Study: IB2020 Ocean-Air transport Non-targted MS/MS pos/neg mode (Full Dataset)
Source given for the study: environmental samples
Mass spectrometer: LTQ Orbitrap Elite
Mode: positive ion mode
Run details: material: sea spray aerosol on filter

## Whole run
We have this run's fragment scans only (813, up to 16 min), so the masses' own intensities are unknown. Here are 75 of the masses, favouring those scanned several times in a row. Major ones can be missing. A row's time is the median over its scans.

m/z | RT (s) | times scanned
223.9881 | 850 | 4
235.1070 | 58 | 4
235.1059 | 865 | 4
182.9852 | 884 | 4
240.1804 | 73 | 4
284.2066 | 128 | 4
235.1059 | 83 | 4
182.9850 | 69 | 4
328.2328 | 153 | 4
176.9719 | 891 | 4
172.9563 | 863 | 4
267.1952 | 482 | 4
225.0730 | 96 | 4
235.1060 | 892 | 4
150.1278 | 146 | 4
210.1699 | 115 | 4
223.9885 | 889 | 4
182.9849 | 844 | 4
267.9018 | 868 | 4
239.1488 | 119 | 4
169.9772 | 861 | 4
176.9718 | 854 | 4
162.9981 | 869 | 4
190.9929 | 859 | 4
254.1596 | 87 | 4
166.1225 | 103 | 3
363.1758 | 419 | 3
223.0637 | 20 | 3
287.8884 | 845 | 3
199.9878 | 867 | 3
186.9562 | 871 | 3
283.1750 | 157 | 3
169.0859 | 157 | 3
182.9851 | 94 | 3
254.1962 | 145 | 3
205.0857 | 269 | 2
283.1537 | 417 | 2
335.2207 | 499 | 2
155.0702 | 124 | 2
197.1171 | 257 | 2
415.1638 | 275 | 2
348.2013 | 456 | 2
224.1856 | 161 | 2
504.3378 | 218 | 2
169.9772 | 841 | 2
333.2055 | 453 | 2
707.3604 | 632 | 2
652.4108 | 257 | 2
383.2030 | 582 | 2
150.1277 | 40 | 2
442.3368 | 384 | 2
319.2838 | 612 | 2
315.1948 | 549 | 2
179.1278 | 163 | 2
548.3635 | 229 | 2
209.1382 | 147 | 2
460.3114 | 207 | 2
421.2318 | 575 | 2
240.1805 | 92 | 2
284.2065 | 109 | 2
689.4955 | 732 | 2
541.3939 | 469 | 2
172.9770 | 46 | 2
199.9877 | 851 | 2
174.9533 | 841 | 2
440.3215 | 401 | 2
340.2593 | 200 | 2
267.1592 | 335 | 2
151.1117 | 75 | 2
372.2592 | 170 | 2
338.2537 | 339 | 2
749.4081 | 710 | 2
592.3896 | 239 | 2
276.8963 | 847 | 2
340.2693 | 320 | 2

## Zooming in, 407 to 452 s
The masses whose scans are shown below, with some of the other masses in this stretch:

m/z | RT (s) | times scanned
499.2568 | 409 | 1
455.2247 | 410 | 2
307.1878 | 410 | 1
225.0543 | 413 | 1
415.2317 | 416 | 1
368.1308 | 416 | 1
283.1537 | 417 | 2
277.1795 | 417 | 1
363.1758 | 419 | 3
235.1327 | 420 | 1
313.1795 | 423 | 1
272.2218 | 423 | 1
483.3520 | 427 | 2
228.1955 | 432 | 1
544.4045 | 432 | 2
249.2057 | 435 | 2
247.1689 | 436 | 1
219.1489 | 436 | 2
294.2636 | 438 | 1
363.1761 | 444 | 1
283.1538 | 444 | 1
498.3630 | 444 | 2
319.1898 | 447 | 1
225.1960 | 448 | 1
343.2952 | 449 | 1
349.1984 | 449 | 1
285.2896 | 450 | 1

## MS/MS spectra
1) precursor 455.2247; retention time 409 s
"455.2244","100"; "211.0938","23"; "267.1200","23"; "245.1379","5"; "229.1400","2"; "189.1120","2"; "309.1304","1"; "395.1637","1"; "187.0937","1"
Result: Tentative composition C21H36NaO9+.
Peak formulas, by exact mass: 455.2244 = C21H36NaO9+ (precursor); 309.1304 = C14H22NaO6+; 267.1200 = C12H20NaO5+; 245.1379 = C12H21O5+; 229.1400 = C10H22NaO4+; 211.0938 = C9H16NaO4+; 189.1120 = C9H17O4+

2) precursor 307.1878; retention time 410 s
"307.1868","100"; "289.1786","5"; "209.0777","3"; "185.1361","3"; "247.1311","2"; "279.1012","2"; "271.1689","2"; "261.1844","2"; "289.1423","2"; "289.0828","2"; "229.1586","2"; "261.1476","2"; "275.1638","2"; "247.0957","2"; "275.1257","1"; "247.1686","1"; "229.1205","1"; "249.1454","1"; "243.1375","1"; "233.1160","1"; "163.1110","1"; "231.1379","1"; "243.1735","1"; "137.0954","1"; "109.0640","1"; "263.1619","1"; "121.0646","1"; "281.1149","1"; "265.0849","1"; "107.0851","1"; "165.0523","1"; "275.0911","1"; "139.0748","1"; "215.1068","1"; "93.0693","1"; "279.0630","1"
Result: Tentative composition C16H28NaO4+. A better scan would help confirm this.

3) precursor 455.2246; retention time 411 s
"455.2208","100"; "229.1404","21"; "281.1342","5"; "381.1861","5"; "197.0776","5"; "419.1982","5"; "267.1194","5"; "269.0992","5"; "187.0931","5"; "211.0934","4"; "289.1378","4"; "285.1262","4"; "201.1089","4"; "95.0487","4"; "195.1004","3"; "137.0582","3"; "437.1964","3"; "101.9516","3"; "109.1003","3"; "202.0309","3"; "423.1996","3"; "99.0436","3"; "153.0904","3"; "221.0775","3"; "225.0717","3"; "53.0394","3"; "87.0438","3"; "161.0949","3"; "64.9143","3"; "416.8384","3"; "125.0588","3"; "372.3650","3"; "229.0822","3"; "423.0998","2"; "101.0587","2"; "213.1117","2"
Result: By mass alone: 109.1003 C8H13+, 99.0436 C5H7O2+, 95.0487 C6H7O+, 87.0438 C4H7O2+.

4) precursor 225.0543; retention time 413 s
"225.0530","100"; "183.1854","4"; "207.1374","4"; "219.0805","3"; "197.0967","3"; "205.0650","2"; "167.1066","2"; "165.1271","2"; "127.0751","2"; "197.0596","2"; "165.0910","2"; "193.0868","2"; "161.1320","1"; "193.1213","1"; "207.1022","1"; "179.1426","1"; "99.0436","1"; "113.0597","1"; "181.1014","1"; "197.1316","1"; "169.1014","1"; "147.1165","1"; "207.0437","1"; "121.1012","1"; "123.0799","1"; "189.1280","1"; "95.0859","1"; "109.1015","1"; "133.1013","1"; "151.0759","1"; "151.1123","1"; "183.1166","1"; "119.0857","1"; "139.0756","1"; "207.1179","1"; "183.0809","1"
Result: Losses from the precursor: H2O to 207.0437, CO to 197.0596. By mass alone: 113.0597 C6H9O2+, 99.0436 C5H7O2+.

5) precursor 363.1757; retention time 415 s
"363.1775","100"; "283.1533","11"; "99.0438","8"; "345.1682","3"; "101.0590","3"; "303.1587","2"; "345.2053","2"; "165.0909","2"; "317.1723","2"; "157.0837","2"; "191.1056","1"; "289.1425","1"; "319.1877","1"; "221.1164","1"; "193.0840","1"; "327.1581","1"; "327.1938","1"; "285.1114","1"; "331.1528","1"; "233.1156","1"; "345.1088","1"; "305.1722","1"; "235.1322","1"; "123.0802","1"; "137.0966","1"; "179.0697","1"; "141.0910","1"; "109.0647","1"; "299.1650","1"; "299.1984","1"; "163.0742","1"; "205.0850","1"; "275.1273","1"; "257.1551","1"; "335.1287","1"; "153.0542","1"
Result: Tentative composition C18H28NaO6+. A better scan would help confirm this.
Peak formulas, by exact mass: 363.1775 = C18H28NaO6+ (precursor); 319.1877 = C17H28NaO4+ (CO2 lost); 317.1723 = C17H26NaO4+ (CH2O2 lost); 305.1722 = C16H26NaO4+ (C2H2O2 lost); 303.1587 = C18H23O4+; 289.1425 = C17H21O4+; 283.1533 = C15H23O5+ (C3H5NaO lost); 275.1273 = C16H19O4+; 235.1322 = C14H19O3+; 221.1164 = C13H17O3+; 205.0850 = C12H13O3+; 193.0840 = C9H14NaO3+; 191.1056 = C12H15O2+; 179.0697 = C10H11O3+; 165.0909 = C10H13O2+; 163.0742 = C10H11O2+; 157.0837 = C6H14NaO3+; 153.0542 = C8H9O3+; 141.0910 = C8H13O2+; 137.0966 = C9H13O+; 123.0802 = C8H11O+; 109.0647 = C7H9O+; 101.0590 = C5H9O2+; 99.0438 = C5H7O2+

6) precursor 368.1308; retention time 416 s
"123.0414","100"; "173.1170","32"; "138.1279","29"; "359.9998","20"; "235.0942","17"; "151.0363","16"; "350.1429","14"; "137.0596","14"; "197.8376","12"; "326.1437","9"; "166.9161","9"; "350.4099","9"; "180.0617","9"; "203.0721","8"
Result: By mass alone: 173.1170 C9H17O3+, 138.1279 C9H16N+, 137.0596 C8H9O2+. Candidate ion formulas, none certain: C15H23NNaO8+ 0.50.

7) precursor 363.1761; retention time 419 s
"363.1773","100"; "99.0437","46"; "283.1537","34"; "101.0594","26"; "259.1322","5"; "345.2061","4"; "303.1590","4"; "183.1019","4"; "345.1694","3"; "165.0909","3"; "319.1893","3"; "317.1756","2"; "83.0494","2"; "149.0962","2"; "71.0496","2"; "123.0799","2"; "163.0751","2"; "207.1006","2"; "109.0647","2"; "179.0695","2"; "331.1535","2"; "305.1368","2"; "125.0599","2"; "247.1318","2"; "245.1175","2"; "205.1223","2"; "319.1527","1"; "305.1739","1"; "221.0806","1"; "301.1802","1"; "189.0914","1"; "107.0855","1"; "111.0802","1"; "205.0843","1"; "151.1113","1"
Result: Tentative composition C18H28NaO6+. A better scan would help confirm this.
Peak formulas, by exact mass: 363.1773 = C18H28NaO6+ (precursor); 303.1590 = C18H23O4+; 283.1537 = C15H23O5+ (C3H5NaO lost); 259.1322 = C16H19O3+; 207.1006 = C12H15O3+; 183.1019 = C10H15O3+; 165.0909 = C10H13O2+; 163.0751 = C10H11O2+; 149.0962 = C10H13O+; 123.0799 = C8H11O+; 101.0594 = C5H9O2+; 99.0437 = C5H7O2+; 83.0494 = C5H7O+; 71.0496 = C4H7O+

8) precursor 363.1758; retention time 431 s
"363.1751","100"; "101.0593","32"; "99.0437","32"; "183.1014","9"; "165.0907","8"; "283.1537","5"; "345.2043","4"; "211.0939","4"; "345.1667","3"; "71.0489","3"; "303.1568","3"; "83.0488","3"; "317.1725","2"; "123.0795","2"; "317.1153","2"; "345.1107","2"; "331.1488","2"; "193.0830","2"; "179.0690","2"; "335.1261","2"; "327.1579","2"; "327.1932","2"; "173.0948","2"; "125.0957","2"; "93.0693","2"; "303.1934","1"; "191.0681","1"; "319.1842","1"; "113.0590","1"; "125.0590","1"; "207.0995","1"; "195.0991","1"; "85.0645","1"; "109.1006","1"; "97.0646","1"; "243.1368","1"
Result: Tentative composition C18H28NaO6+. A better scan would help confirm this.
Peak formulas, by exact mass: 363.1751 = C18H28NaO6+ (precursor); 345.1667 = C18H26NaO5+ (H2O lost); 317.1725 = C17H26NaO4+ (CH2O2 lost); 303.1568 = C16H24NaO4+ (C2H4O2 lost); 283.1537 = C15H23O5+ (C3H5NaO lost); 243.1368 = C16H19O2+; 211.0939 = C9H16NaO4+; 207.0995 = C10H16NaO3+; 195.0991 = C9H16NaO3+; 193.0830 = C9H14NaO3+; 191.0681 = C9H12NaO3+; 183.1014 = C10H15O3+; 179.0690 = C10H11O3+; 173.0948 = C12H13O+; 165.0907 = C10H13O2+; 125.0957 = C8H13O+; 125.0590 = C7H9O2+; 123.0795 = C8H11O+; 113.0590 = C6H9O2+; 109.1006 = C8H13+; 101.0593 = C5H9O2+; 99.0437 = C5H7O2+; 97.0646 = C6H9O+; 93.0693 = C7H9+; 85.0645 = C5H9O+; 83.0488 = C5H7O+; 71.0489 = C4H7O+

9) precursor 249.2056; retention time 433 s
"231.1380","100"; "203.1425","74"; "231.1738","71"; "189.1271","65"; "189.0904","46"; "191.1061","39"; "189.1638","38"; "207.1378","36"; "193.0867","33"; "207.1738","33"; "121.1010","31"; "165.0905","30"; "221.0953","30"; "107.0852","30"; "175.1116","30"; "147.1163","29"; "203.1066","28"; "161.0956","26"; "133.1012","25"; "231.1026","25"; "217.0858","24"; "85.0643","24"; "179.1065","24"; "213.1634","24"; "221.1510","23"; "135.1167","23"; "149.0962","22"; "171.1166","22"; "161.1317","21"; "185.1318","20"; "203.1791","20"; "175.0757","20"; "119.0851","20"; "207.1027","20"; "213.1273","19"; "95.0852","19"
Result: Tentative composition C13H29O4+. This spectrum alone may not be enough to confirm it.

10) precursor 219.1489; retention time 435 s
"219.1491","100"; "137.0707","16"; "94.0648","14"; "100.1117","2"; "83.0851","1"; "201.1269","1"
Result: Likely 1-cyclohexyl-3-phenylurea, O=C(Nc1ccccc1)NC1CCCCC1 (C13H18N2O, [M+H]+).
Peak formulas, by exact mass: 219.1491 = C13H19N2O+ (precursor); 137.0707 = C7H9N2O+ (C6H10 lost); 100.1117 = C6H14N+; 94.0648 = C6H8N+; 83.0851 = C6H11+
Chance of each structure for C13H18N2O [M+H]+: 1-cyclohexyl-3-phenylurea, O=C(Nc1ccccc1)NC1CCCCC1, p=76%; none of these, p=24%

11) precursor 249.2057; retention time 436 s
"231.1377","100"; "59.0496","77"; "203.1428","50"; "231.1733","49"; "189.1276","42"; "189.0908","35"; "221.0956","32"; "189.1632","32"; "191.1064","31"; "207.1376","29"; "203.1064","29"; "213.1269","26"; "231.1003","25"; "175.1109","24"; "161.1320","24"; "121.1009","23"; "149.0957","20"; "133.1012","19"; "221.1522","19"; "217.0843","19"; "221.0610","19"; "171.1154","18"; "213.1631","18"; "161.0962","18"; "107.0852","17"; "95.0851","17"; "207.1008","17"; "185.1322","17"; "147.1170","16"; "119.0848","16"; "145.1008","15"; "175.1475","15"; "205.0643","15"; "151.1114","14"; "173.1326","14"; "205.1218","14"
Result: Tentative composition C13H29O4+. This spectrum alone may not be enough to confirm it.

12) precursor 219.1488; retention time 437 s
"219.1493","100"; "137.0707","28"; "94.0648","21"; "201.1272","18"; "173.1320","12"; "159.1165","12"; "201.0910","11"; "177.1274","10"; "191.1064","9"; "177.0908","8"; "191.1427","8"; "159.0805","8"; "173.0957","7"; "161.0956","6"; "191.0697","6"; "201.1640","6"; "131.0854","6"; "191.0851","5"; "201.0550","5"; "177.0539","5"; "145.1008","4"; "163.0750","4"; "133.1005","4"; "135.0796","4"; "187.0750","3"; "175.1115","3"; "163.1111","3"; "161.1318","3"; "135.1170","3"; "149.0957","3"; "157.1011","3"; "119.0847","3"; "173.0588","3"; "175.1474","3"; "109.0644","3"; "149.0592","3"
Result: Likely 1-cyclohexyl-3-phenylurea, O=C(Nc1ccccc1)NC1CCCCC1 (C13H18N2O, [M+H]+).
Peak formulas, by exact mass: 219.1493 = C13H19N2O+ (precursor); 177.1274 = C12H17O+ (CH2N2 lost); 175.1115 = C12H15O+ (CH4N2 lost); 173.0957 = C12H13O+ (CH6N2 lost); 163.1111 = C11H15O+ (C2H4N2 lost); 161.1318 = C12H17+ (CH2N2O lost); 161.0956 = C11H13O+ (C2H6N2 lost); 159.1165 = C12H15+ (CH4N2O lost); 159.0805 = C11H11O+ (C2H8N2 lost); 157.1011 = C12H13+ (CH6N2O lost); 149.0957 = C10H13O+ (C3H6N2 lost); 145.1008 = C11H13+ (C2H6N2O lost); 137.0707 = C7H9N2O+ (C6H10 lost); 135.1170 = C10H15+ (C3H4N2O lost); 135.0796 = C9H11O+ (C4H8N2 lost); 133.1005 = C10H13+ (C3H6N2O lost); 131.0854 = C10H11+ (C3H8N2O lost); 119.0847 = C9H11+; 109.0644 = C7H9O+; 94.0648 = C6H8N+
Chance of each structure for C13H18N2O [M+H]+: 1-cyclohexyl-3-phenylurea, O=C(Nc1ccccc1)NC1CCCCC1, p=72%; none of these, p=28%

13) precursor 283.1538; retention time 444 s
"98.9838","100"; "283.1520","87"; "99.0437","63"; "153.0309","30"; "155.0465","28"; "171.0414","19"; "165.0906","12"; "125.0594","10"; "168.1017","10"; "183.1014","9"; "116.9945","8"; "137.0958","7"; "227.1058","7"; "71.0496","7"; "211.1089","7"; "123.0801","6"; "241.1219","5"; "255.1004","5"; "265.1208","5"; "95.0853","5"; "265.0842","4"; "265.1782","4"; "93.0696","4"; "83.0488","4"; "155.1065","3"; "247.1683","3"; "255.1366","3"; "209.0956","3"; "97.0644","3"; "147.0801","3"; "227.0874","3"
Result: Composition C15H23O5+; not identified further. A better scan would help confirm this.

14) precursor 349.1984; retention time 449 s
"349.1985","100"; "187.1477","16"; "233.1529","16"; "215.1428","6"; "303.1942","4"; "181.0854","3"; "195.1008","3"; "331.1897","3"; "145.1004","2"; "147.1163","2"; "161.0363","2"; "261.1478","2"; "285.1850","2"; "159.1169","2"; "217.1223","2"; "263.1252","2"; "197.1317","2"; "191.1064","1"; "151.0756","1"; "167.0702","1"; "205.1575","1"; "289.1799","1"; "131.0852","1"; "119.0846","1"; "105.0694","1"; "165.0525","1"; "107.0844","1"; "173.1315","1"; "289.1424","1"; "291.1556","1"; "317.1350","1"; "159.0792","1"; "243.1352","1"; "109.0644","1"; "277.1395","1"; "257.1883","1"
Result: Tentative composition C20H29O5+.
Peak formulas, by exact mass: 349.1985 = C20H29O5+ (precursor); 331.1897 = C20H27O4+ (H2O lost); 303.1942 = C19H27O3+ (CH2O2 lost); 289.1799 = C18H25O3+ (C2H4O2 lost); 289.1424 = C17H21O4+ (C3H8O lost); 285.1850 = C19H25O2+ (CH2O2 + H2O lost); 261.1478 = C16H21O3+ (C4H8O2 lost); 233.1529 = C15H21O2+; 217.1223 = C14H17O2+; 215.1428 = C15H19O+; 205.1575 = C14H21O+; 197.1317 = C15H17+; 195.1008 = C11H15O3+; 191.1064 = C12H15O2+; 187.1477 = C14H19+; 181.0854 = C10H13O3+; 173.1315 = C13H17+; 167.0702 = C9H11O3+; 159.1169 = C12H15+; 159.0792 = C11H11O+; 151.0756 = C9H11O2+; 147.1163 = C11H15+; 145.1004 = C11H13+; 131.0852 = C10H11+; 119.0846 = C9H11+; 109.0644 = C7H9O+; 107.0844 = C8H11+; 105.0694 = C8H9+

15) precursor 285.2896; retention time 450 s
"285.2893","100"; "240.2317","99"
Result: Tentatively N-[3-(Dimethylamino)propyl]dodecanamide, CCCCCCCCCCCC(=O)NCCCN(C)C or a related isomer (C17H36N2O, [M+H]+).
Peak formulas, by exact mass: 285.2893 = C17H37N2O+ (precursor); 240.2317 = C15H30NO+ (C2H7N lost)

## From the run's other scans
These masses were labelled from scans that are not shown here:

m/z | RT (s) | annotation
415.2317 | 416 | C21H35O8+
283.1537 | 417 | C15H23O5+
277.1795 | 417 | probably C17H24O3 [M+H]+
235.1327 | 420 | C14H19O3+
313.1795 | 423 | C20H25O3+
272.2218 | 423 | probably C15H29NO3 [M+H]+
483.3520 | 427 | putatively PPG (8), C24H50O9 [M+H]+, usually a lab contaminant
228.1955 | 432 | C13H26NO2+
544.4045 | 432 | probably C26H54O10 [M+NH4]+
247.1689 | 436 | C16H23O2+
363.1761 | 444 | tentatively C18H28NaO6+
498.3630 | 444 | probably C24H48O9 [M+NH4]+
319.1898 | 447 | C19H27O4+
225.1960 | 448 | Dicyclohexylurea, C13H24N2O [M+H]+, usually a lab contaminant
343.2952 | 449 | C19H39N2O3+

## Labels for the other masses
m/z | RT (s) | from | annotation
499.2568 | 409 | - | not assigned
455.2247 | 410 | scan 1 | tentatively C21H36NaO9+
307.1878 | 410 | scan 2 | tentatively C16H28NaO4+
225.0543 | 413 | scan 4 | not assigned
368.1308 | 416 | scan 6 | not assigned
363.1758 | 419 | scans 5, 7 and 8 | tentatively C18H28NaO6+
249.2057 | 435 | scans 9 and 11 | tentatively C13H29O4+
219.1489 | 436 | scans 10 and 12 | likely 1-cyclohexyl-3-phenylurea, C13H18N2O [M+H]+
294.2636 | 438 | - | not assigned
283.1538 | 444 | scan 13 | probably C15H23O5+
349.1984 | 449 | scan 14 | tentatively C20H29O5+
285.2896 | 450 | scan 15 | tentatively N-[3-(Dimethylamino)propyl]dodecanamide or an isomer, C17H36N2O [M+H]+, usually a lab contaminant